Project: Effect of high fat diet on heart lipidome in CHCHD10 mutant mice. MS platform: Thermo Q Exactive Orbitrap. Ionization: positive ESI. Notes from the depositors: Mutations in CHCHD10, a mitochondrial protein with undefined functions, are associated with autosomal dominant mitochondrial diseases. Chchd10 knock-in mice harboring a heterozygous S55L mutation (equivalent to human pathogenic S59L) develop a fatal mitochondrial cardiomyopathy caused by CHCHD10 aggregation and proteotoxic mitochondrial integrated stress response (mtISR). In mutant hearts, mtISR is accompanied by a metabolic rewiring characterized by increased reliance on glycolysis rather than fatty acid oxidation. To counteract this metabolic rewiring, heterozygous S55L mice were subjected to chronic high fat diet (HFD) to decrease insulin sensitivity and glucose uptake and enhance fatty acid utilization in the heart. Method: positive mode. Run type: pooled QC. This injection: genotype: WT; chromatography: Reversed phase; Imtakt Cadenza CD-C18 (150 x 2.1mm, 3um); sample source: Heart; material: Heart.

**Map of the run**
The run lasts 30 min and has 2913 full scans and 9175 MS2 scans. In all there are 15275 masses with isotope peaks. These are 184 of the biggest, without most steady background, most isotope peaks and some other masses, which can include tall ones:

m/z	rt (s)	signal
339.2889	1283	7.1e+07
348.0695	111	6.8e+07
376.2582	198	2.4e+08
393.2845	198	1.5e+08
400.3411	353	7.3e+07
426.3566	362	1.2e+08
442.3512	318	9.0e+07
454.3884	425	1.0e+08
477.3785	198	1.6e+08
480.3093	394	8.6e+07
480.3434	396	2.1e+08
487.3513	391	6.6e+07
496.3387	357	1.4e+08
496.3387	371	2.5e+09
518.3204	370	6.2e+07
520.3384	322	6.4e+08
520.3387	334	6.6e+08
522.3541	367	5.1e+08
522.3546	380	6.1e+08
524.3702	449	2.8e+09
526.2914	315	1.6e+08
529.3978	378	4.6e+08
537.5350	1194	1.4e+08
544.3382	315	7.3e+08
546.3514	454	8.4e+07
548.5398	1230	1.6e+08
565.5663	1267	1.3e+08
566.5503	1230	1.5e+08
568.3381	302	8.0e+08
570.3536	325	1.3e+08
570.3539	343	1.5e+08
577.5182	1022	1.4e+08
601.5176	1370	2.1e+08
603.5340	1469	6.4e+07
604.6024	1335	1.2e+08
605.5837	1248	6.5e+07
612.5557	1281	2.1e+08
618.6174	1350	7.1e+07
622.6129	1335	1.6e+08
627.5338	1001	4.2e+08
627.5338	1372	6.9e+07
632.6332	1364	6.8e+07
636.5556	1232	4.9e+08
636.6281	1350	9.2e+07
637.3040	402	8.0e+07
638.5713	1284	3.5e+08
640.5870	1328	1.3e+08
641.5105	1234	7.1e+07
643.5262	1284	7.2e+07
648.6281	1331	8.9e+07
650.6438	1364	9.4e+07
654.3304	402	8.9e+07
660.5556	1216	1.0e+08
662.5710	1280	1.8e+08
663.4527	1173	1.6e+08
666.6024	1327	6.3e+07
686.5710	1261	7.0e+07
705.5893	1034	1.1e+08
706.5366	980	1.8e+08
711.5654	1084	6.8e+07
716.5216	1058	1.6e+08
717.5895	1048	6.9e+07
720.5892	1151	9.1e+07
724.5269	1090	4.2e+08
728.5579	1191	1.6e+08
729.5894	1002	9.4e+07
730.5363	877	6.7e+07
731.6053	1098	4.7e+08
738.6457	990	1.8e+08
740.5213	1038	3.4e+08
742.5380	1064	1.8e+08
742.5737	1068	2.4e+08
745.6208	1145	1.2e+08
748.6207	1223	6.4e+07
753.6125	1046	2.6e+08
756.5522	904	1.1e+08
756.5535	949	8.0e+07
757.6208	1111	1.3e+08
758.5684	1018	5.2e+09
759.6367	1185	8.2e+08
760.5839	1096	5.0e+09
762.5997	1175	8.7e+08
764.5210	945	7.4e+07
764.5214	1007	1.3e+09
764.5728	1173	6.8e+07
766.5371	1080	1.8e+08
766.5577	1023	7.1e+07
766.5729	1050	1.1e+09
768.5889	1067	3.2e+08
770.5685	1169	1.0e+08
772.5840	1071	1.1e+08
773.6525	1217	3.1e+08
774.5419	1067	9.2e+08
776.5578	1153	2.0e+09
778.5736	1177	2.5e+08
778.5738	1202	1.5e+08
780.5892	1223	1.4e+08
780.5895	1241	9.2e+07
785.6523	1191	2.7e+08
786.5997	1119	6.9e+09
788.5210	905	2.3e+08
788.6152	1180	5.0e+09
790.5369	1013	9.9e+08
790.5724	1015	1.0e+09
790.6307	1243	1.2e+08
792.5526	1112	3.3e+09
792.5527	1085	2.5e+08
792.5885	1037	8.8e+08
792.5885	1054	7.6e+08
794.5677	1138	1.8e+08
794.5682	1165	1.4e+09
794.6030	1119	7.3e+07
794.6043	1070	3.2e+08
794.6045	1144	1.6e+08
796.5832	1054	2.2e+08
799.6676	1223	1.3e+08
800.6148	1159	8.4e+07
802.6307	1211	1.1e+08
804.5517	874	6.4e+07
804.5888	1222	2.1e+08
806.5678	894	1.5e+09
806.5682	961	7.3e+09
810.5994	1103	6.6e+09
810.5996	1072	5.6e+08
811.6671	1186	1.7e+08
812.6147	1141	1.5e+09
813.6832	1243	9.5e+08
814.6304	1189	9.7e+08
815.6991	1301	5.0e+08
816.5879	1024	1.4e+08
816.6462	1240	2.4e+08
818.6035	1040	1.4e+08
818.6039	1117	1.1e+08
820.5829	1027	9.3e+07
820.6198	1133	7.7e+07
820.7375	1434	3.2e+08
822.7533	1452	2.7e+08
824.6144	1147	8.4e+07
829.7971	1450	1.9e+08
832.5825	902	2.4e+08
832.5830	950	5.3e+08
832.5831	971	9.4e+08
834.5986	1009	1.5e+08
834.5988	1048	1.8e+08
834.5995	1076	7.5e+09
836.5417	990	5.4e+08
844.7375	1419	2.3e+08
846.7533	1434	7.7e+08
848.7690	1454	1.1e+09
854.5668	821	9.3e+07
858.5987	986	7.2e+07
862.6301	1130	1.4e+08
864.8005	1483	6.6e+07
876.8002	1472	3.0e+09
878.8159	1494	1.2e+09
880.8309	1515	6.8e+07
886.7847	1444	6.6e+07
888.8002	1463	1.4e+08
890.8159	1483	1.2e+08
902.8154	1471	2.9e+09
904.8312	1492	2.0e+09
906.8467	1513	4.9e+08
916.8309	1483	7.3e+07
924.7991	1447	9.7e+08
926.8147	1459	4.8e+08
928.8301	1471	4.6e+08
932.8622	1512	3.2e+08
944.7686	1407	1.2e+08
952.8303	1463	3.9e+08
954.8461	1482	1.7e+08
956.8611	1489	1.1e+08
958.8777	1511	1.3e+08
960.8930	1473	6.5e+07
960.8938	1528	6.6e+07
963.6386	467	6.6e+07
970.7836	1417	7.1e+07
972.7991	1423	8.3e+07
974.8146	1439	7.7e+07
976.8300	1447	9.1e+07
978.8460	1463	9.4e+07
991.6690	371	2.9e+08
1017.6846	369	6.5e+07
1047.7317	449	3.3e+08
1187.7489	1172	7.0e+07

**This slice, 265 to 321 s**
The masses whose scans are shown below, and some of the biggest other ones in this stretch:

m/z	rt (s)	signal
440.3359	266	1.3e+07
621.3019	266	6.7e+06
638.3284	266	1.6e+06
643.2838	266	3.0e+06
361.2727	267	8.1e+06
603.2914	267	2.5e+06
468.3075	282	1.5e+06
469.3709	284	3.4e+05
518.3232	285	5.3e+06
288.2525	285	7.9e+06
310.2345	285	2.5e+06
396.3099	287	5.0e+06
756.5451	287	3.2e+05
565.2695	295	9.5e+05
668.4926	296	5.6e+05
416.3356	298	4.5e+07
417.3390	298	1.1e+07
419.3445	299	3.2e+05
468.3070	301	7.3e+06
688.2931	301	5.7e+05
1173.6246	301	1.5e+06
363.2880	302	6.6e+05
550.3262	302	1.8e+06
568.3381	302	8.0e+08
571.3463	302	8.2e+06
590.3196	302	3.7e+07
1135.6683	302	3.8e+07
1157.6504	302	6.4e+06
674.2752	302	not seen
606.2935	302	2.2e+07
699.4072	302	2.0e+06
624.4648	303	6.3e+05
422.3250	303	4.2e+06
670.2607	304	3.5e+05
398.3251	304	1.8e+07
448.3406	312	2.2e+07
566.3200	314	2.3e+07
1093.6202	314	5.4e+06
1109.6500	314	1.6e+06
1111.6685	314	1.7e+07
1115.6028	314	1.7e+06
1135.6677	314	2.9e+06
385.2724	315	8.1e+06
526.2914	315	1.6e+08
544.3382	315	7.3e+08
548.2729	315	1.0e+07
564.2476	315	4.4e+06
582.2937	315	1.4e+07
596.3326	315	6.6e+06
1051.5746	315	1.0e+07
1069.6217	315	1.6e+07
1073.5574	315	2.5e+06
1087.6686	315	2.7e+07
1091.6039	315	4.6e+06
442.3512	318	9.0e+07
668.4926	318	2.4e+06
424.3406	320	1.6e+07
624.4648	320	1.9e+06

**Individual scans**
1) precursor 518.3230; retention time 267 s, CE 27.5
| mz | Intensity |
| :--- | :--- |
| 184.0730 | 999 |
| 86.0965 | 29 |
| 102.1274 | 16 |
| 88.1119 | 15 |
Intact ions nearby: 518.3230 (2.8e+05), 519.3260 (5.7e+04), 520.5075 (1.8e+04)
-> Likely the lipid LPC 18:3 (C26H48NO7P, [M+H]+). Confidence 0.81.

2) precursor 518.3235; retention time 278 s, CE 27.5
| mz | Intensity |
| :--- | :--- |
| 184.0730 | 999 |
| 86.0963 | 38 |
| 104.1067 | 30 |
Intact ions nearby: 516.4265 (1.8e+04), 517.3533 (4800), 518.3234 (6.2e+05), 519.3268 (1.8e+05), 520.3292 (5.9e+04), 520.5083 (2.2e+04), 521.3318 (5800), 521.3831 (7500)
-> Likely the lipid LPC 18:3 (C26H48NO7P, [M+H]+). Confidence 0.85.

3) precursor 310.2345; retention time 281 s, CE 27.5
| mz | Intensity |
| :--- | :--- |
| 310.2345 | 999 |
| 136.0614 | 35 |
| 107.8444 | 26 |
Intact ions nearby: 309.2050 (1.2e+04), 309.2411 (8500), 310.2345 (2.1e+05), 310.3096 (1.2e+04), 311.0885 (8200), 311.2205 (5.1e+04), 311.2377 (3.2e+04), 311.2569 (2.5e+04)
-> Composition C16H33NNaO3+; not identified further. Another ion of the same compound would help confirm this.

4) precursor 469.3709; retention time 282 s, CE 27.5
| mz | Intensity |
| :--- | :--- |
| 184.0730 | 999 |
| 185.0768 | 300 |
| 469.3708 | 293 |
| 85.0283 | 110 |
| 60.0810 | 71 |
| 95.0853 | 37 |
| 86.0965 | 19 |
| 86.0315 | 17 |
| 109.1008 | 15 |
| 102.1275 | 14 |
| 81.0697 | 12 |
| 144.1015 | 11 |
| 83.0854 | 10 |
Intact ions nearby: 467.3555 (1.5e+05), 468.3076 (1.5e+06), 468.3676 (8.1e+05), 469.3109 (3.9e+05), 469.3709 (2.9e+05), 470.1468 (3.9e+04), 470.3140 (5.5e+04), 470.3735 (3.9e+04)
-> Low-mass fragments fit 85.0283 C4H5O2+, 60.0810 C3H10N+. The spectrum may be mixed.

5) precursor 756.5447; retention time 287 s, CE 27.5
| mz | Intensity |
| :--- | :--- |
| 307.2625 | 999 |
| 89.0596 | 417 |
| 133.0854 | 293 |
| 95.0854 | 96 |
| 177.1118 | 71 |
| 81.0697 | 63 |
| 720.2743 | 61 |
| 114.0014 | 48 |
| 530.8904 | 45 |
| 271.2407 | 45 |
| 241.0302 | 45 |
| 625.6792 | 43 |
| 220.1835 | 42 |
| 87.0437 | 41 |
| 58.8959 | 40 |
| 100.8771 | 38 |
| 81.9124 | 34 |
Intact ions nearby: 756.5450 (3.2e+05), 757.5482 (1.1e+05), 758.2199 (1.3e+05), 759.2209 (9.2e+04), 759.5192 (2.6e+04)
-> Low-mass fragments fit 95.0854 C7H11+, 89.0596 C4H9O2+, 81.0697 C6H9+.

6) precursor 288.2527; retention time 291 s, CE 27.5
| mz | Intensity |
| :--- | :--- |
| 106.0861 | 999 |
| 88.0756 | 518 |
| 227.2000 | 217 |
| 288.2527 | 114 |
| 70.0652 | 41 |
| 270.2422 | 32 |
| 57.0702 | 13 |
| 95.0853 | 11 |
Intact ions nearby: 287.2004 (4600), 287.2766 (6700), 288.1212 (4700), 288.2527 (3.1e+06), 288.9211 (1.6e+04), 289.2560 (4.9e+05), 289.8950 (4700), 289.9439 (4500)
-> Neutral losses: H2O (water) to 270.2422. Level 2: Lauryl diethanolamide | C16H33NO3 | [M+H]+ | CCCCCCCCCCCC(=O)N(CCO)CCO Branching and double-bond position are not determined by this spectrum. Compound class: Fatty Acyls.

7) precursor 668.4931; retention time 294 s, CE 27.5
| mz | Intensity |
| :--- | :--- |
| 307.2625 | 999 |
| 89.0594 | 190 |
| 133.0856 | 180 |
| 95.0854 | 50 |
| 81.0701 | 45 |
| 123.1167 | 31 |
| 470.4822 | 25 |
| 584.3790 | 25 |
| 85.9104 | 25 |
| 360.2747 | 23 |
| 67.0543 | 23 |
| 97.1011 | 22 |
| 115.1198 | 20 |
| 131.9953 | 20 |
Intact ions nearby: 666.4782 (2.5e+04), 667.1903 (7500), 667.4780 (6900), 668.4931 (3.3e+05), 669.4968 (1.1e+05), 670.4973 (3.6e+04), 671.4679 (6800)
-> Likely formula C34H66O11 ([M+NH4]+, ion C34H70NO11+). Confidence 0.72.
Chance of each structure for C34H66O11 [M+NH4]+:
  CCCCCCC(O)CC=CCCCCCCCC(=O)OCCOCCOCCOCCOCCOCCOCCOCCO (in silico) 0.12
  something else 0.88

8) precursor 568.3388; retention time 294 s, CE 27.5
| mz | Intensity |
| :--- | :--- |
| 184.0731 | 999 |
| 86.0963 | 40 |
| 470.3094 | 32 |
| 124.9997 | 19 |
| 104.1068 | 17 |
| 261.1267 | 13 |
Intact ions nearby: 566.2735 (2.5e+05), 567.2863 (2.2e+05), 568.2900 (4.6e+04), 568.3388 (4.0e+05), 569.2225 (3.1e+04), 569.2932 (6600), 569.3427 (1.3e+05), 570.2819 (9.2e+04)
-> Likely the lipid LPC 22:6 (C30H50NO7P, [M+H]+). Confidence 0.84.

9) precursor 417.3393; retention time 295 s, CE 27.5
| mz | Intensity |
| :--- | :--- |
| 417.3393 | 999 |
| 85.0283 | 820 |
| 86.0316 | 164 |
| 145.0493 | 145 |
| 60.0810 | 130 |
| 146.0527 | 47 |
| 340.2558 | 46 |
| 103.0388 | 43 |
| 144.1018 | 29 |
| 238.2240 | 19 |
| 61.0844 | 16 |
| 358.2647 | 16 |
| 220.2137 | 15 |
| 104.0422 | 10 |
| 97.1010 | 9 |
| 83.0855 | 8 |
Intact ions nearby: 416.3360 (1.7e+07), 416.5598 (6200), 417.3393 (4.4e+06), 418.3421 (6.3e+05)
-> Tentatively the lipid CAR 16:0;O (C23H45NO5, [M+H]+). The selected precursor is its M+1 isotope peak. Confidence 0.56.

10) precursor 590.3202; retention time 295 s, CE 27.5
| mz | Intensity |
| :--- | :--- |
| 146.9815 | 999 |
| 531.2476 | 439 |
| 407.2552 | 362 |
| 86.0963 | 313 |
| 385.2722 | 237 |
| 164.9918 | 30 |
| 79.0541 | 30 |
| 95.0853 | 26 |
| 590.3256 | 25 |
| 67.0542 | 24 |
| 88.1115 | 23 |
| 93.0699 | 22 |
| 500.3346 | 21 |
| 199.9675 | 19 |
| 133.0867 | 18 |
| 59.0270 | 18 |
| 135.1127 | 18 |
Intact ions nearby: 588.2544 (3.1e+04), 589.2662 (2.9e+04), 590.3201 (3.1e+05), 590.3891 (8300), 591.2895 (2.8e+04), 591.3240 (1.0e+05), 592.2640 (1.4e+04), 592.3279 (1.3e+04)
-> Appears at about the same time as scan 8, and the two masses fit one molecule, C30H50NO7P, as [M+H]+ there and [M+Na]+ here. Precursor loses C3H9N to 531.2476. Tentatively the lipid LPC 22:6 (C30H50NO7P, [M+Na]+). Confidence 0.58.

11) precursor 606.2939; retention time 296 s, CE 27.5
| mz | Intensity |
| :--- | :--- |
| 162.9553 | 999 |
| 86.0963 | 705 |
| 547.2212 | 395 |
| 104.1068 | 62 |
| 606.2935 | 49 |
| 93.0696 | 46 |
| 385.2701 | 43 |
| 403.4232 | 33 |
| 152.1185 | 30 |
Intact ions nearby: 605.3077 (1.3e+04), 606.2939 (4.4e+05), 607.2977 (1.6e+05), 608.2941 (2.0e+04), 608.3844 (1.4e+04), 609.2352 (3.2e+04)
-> Comes out with scan 8, and together they fit one molecule, C30H50NO7P, as [M+H]+ there and [M+K]+ here. Precursor loses C3H9N to 547.2212. Likely the lipid LPC 22:6 (C30H50NO7P, [M+K]+). Another ion of the same compound would help confirm this. Confidence 0.79.

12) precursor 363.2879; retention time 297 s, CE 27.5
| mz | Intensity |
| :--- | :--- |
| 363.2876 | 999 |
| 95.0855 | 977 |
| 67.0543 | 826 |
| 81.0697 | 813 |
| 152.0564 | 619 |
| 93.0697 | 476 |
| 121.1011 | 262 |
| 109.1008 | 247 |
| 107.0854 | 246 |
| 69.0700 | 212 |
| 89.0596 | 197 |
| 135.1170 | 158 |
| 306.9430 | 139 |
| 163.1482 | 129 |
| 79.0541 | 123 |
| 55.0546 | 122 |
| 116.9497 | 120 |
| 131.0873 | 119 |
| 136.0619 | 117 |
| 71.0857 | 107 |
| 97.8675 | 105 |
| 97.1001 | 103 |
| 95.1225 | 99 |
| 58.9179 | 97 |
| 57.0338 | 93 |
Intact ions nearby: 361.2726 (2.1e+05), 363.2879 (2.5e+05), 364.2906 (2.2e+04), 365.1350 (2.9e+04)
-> Likely formula C23H40O4 ([M+H-H2O]+, ion C23H39O3+). Confidence 0.72.

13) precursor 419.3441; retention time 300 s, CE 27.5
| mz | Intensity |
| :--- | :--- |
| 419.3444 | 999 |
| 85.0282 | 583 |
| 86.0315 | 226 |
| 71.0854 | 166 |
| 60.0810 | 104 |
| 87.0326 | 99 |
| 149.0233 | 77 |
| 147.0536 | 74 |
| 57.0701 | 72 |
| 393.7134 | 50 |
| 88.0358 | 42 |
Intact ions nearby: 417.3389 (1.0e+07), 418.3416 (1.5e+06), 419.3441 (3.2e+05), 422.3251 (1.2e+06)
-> Low-mass fragments fit 85.0282 C4H5O2+, 71.0854 C5H11+, 60.0810 C3H10N+, 57.0701 C4H9+.

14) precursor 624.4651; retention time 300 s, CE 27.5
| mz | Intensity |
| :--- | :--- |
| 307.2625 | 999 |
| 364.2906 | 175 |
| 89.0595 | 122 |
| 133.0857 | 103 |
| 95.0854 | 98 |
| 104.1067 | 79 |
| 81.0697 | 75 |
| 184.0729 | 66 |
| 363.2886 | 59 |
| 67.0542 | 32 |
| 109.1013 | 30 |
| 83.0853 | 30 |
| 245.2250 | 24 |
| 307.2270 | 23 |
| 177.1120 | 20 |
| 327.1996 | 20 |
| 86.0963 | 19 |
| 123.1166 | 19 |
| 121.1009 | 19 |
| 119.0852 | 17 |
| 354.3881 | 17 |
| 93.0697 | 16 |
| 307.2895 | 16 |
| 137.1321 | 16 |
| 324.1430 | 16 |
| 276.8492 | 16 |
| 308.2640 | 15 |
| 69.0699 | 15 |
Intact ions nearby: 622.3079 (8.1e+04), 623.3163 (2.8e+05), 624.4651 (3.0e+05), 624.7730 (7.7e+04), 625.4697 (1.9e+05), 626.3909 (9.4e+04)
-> Low-mass fragments fit 133.0857 C6H13O3+, 104.1067 C5H14NO+, 95.0854 C7H11+, 89.0595 C4H9O2+, 81.0697 C6H9+.

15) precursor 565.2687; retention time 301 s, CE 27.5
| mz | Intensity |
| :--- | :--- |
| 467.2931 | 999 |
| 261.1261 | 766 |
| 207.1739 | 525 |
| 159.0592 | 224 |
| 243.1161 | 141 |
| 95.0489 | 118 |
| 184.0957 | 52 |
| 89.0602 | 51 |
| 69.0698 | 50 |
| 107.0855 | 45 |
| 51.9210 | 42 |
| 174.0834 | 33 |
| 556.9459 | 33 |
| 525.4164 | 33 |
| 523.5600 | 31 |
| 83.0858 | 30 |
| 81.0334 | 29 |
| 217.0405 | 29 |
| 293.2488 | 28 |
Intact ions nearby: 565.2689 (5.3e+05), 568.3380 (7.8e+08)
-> Precursor loses H3PO4 to 467.2931. Tentative composition C28H47KO7P+. Another ion of the same compound would help confirm this. Confidence 0.58.

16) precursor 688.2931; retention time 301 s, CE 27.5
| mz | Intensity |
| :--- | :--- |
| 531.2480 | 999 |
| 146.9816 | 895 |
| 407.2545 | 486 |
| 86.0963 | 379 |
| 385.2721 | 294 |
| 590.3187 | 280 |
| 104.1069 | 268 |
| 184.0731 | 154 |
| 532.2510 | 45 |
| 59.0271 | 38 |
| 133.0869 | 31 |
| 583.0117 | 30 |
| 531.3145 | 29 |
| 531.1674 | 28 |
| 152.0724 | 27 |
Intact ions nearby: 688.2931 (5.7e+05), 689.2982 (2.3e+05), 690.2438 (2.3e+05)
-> Precursor loses H3PO4 to 590.3187. Low-mass fragments fit 104.1069 C5H14NO+, 86.0963 C5H12N+.

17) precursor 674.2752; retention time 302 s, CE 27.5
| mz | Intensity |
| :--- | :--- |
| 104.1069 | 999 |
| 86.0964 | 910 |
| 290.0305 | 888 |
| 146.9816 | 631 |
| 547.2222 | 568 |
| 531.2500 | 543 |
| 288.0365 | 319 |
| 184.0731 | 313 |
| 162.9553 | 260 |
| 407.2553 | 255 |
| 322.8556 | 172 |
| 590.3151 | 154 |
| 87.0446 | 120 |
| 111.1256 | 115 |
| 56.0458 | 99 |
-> Low-mass fragments fit 104.1069 C5H14NO+, 87.0446 C4H7O2+, 86.0964 C5H12N+. Tentative formulas, best first: C25H50NNaO16P+, score 0.29.

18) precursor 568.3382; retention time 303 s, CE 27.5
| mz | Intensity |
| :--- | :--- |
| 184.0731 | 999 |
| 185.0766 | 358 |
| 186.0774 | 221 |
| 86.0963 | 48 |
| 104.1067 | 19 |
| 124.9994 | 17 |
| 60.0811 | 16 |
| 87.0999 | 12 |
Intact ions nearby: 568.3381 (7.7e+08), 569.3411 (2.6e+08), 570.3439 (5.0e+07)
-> Likely the lipid LPC 22:6 (C30H50NO7P, [M+H]+). Confidence 0.80.

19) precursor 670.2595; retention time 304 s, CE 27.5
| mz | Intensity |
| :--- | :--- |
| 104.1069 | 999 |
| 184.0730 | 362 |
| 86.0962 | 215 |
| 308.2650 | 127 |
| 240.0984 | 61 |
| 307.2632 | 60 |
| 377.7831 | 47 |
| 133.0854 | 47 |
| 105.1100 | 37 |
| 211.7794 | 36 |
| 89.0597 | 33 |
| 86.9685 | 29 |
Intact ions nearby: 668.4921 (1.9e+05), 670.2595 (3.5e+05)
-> Low-mass fragments fit 104.1069 C5H14NO+, 86.0962 C5H12N+.

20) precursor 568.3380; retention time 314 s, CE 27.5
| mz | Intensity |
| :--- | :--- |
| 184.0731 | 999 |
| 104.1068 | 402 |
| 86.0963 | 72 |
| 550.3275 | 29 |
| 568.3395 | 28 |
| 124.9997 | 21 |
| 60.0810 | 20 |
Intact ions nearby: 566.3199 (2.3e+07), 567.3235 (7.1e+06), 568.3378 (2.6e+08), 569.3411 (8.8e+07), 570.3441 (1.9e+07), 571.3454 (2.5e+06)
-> Fragments are those of a lysophosphatidylcholine. Mass fits LPC 22:6, C30H50NO7P, as [M+H]+.

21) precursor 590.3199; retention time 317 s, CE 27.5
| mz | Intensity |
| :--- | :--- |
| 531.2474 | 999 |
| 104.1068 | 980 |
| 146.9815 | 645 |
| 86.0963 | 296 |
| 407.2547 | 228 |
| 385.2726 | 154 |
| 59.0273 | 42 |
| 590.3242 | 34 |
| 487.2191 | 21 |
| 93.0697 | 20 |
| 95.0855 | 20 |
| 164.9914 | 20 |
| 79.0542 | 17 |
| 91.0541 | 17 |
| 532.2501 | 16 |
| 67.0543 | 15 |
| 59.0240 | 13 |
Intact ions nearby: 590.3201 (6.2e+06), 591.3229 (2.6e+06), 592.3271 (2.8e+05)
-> This mass peaks at the same time as that of scan 8, and together they fit one molecule, C30H50NO7P, as [M+H]+ there and [M+Na]+ here. Precursor loses C3H9N to 531.2474. Fragments: 531.2474 C27H41NaO7P+, 146.9815 C2H5NaO4P+, 104.1068 C5H14NO+. Tentatively the lipid LPC 22:6 (C30H50NO7P, [M+Na]+). Confidence 0.62.

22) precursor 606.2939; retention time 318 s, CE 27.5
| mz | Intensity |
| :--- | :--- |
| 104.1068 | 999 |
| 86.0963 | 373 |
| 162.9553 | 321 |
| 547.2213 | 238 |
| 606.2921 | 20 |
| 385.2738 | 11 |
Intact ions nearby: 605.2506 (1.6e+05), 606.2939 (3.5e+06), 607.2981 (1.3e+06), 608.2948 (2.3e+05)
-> This mass peaks at the same time as that of scan 8, and together they fit one molecule, C30H50NO7P, as [M+H]+ there and [M+K]+ here. Precursor loses C3H9N to 547.2213. Tentatively the lipid LPC 22:6 (C30H50NO7P, [M+K]+). Another ion of the same compound would help confirm this. Confidence 0.66.

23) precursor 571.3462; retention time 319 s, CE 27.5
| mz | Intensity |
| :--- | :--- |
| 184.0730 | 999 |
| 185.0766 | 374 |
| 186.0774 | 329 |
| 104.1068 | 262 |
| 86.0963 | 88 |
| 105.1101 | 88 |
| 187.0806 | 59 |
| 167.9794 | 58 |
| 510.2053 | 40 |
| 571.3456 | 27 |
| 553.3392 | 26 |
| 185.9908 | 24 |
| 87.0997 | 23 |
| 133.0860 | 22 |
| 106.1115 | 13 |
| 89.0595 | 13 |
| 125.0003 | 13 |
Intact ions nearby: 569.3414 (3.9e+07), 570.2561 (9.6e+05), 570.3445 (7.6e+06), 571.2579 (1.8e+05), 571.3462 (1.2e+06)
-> Low-mass fragments fit 104.1068 C5H14NO+, 86.0963 C5H12N+.

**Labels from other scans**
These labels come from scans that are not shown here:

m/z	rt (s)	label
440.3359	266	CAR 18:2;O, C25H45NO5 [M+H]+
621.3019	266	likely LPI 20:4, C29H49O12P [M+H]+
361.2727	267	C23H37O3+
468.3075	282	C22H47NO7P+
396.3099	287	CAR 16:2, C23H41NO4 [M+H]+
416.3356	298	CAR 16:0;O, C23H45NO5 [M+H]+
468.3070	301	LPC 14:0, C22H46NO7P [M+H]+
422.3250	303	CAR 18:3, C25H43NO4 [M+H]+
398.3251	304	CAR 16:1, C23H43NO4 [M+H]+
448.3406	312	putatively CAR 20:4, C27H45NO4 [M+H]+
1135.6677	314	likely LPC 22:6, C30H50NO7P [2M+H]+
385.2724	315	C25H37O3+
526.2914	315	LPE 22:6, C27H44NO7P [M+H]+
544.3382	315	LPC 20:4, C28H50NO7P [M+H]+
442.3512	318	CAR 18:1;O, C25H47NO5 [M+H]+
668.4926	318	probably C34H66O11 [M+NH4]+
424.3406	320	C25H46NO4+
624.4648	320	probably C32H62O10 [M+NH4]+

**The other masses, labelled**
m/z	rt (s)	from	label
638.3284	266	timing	probably [M+NH4]+ of the molecule that gives 621.3019 (likely LPI 20:4)
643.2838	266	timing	probably [M+Na]+ of the molecule that gives 621.3019 (likely LPI 20:4)
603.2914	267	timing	probably [M+H-H2O]+ of the molecule that gives 621.3019 (likely LPI 20:4)
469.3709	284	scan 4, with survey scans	probably an isotope peak of 468.3675
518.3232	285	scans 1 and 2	likely LPC 18:3, C26H48NO7P [M+H]+
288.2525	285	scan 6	putatively Lauryl diethanolamide or an isomer, C16H33NO3 [M+H]+, usually a lab contaminant
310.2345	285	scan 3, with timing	probably [M+Na]+ of the molecule that gives 288.2525 (putatively Lauryl diethanolamide or an isomer), usually a lab contaminant
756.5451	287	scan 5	unassigned
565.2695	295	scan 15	tentatively C28H47KO7P+
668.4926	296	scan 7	probably C34H66O11 [M+NH4]+
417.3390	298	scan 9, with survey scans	probably an isotope peak of 416.3356
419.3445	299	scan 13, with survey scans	probably an isotope peak of 416.3356
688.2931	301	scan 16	unassigned
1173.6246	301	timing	probably [2M+K]+ of the molecule that gives 568.3381 (likely LPC 22:6)
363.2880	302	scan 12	probably C23H40O4 [M+H-H2O]+
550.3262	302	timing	probably [M+H-H2O]+ of the molecule that gives 568.3381 (likely LPC 22:6)
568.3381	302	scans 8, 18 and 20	likely LPC 22:6, C30H50NO7P [M+H]+
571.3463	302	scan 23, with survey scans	probably an isotope peak of 568.3381
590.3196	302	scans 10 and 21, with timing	probably [M+Na]+ of the molecule that gives 568.3381 (likely LPC 22:6)
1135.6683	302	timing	probably [2M+H]+ of the molecule that gives 568.3381 (likely LPC 22:6)
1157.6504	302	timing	probably [2M+Na]+ of the molecule that gives 568.3381 (likely LPC 22:6)
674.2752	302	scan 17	unassigned
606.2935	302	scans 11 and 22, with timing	probably [M+K]+ of the molecule that gives 568.3381 (likely LPC 22:6)
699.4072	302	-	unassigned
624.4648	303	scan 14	unassigned
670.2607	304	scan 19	unassigned
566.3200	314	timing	probably [M+Na]+ of the molecule that gives 544.3382 (LPC 20:4)
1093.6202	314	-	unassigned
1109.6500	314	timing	probably [2M+Na]+ of the molecule that gives 544.3382 (LPC 20:4)
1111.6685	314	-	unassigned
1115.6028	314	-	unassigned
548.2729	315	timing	probably [M+Na]+ of the molecule that gives 526.2914 (LPE 22:6)
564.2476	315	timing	probably [M+K]+ of the molecule that gives 526.2914 (LPE 22:6)
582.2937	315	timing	probably [M+K]+ of the molecule that gives 544.3382 (LPC 20:4)
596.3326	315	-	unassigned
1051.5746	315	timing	probably [2M+H]+ of the molecule that gives 526.2914 (LPE 22:6)
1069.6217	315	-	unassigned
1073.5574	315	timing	probably [2M+Na]+ of the molecule that gives 526.2914 (LPE 22:6)
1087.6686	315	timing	probably [2M+H]+ of the molecule that gives 544.3382 (LPC 20:4)
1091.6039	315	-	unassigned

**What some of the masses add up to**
- At 266 s, 4 masses probably come from one molecule, likely LPI 20:4 (C29H49O12P): 621.3019 [M+H]+, 643.2838 [M+Na]+, 638.3284 [M+NH4]+ and 603.2914 [M+H-H2O]+.
- At 285 s, 2 masses probably come from one molecule, putatively Lauryl diethanolamide or an isomer (C16H33NO3), usually a lab contaminant: 288.2525 [M+H]+ and 310.2345 [M+Na]+.
- At 302 s, 7 masses probably come from one molecule, likely LPC 22:6 (C30H50NO7P): 568.3381 [M+H]+, 590.3196 [M+Na]+, 606.2935 [M+K]+, 550.3262 [M+H-H2O]+, 1135.6683 [2M+H]+, 1157.6504 [2M+Na]+ and 1173.6246 [2M+K]+.
- At 315 s, 5 masses probably come from one molecule, LPC 20:4 (C28H50NO7P): 544.3382 [M+H]+, 566.3200 [M+Na]+, 582.2937 [M+K]+, 1087.6686 [2M+H]+ and 1109.6500 [2M+Na]+.
- At 315 s, 5 masses probably come from one molecule, LPE 22:6 (C27H44NO7P): 526.2914 [M+H]+, 548.2729 [M+Na]+, 564.2476 [M+K]+, 1051.5746 [2M+H]+ and 1073.5574 [2M+Na]+.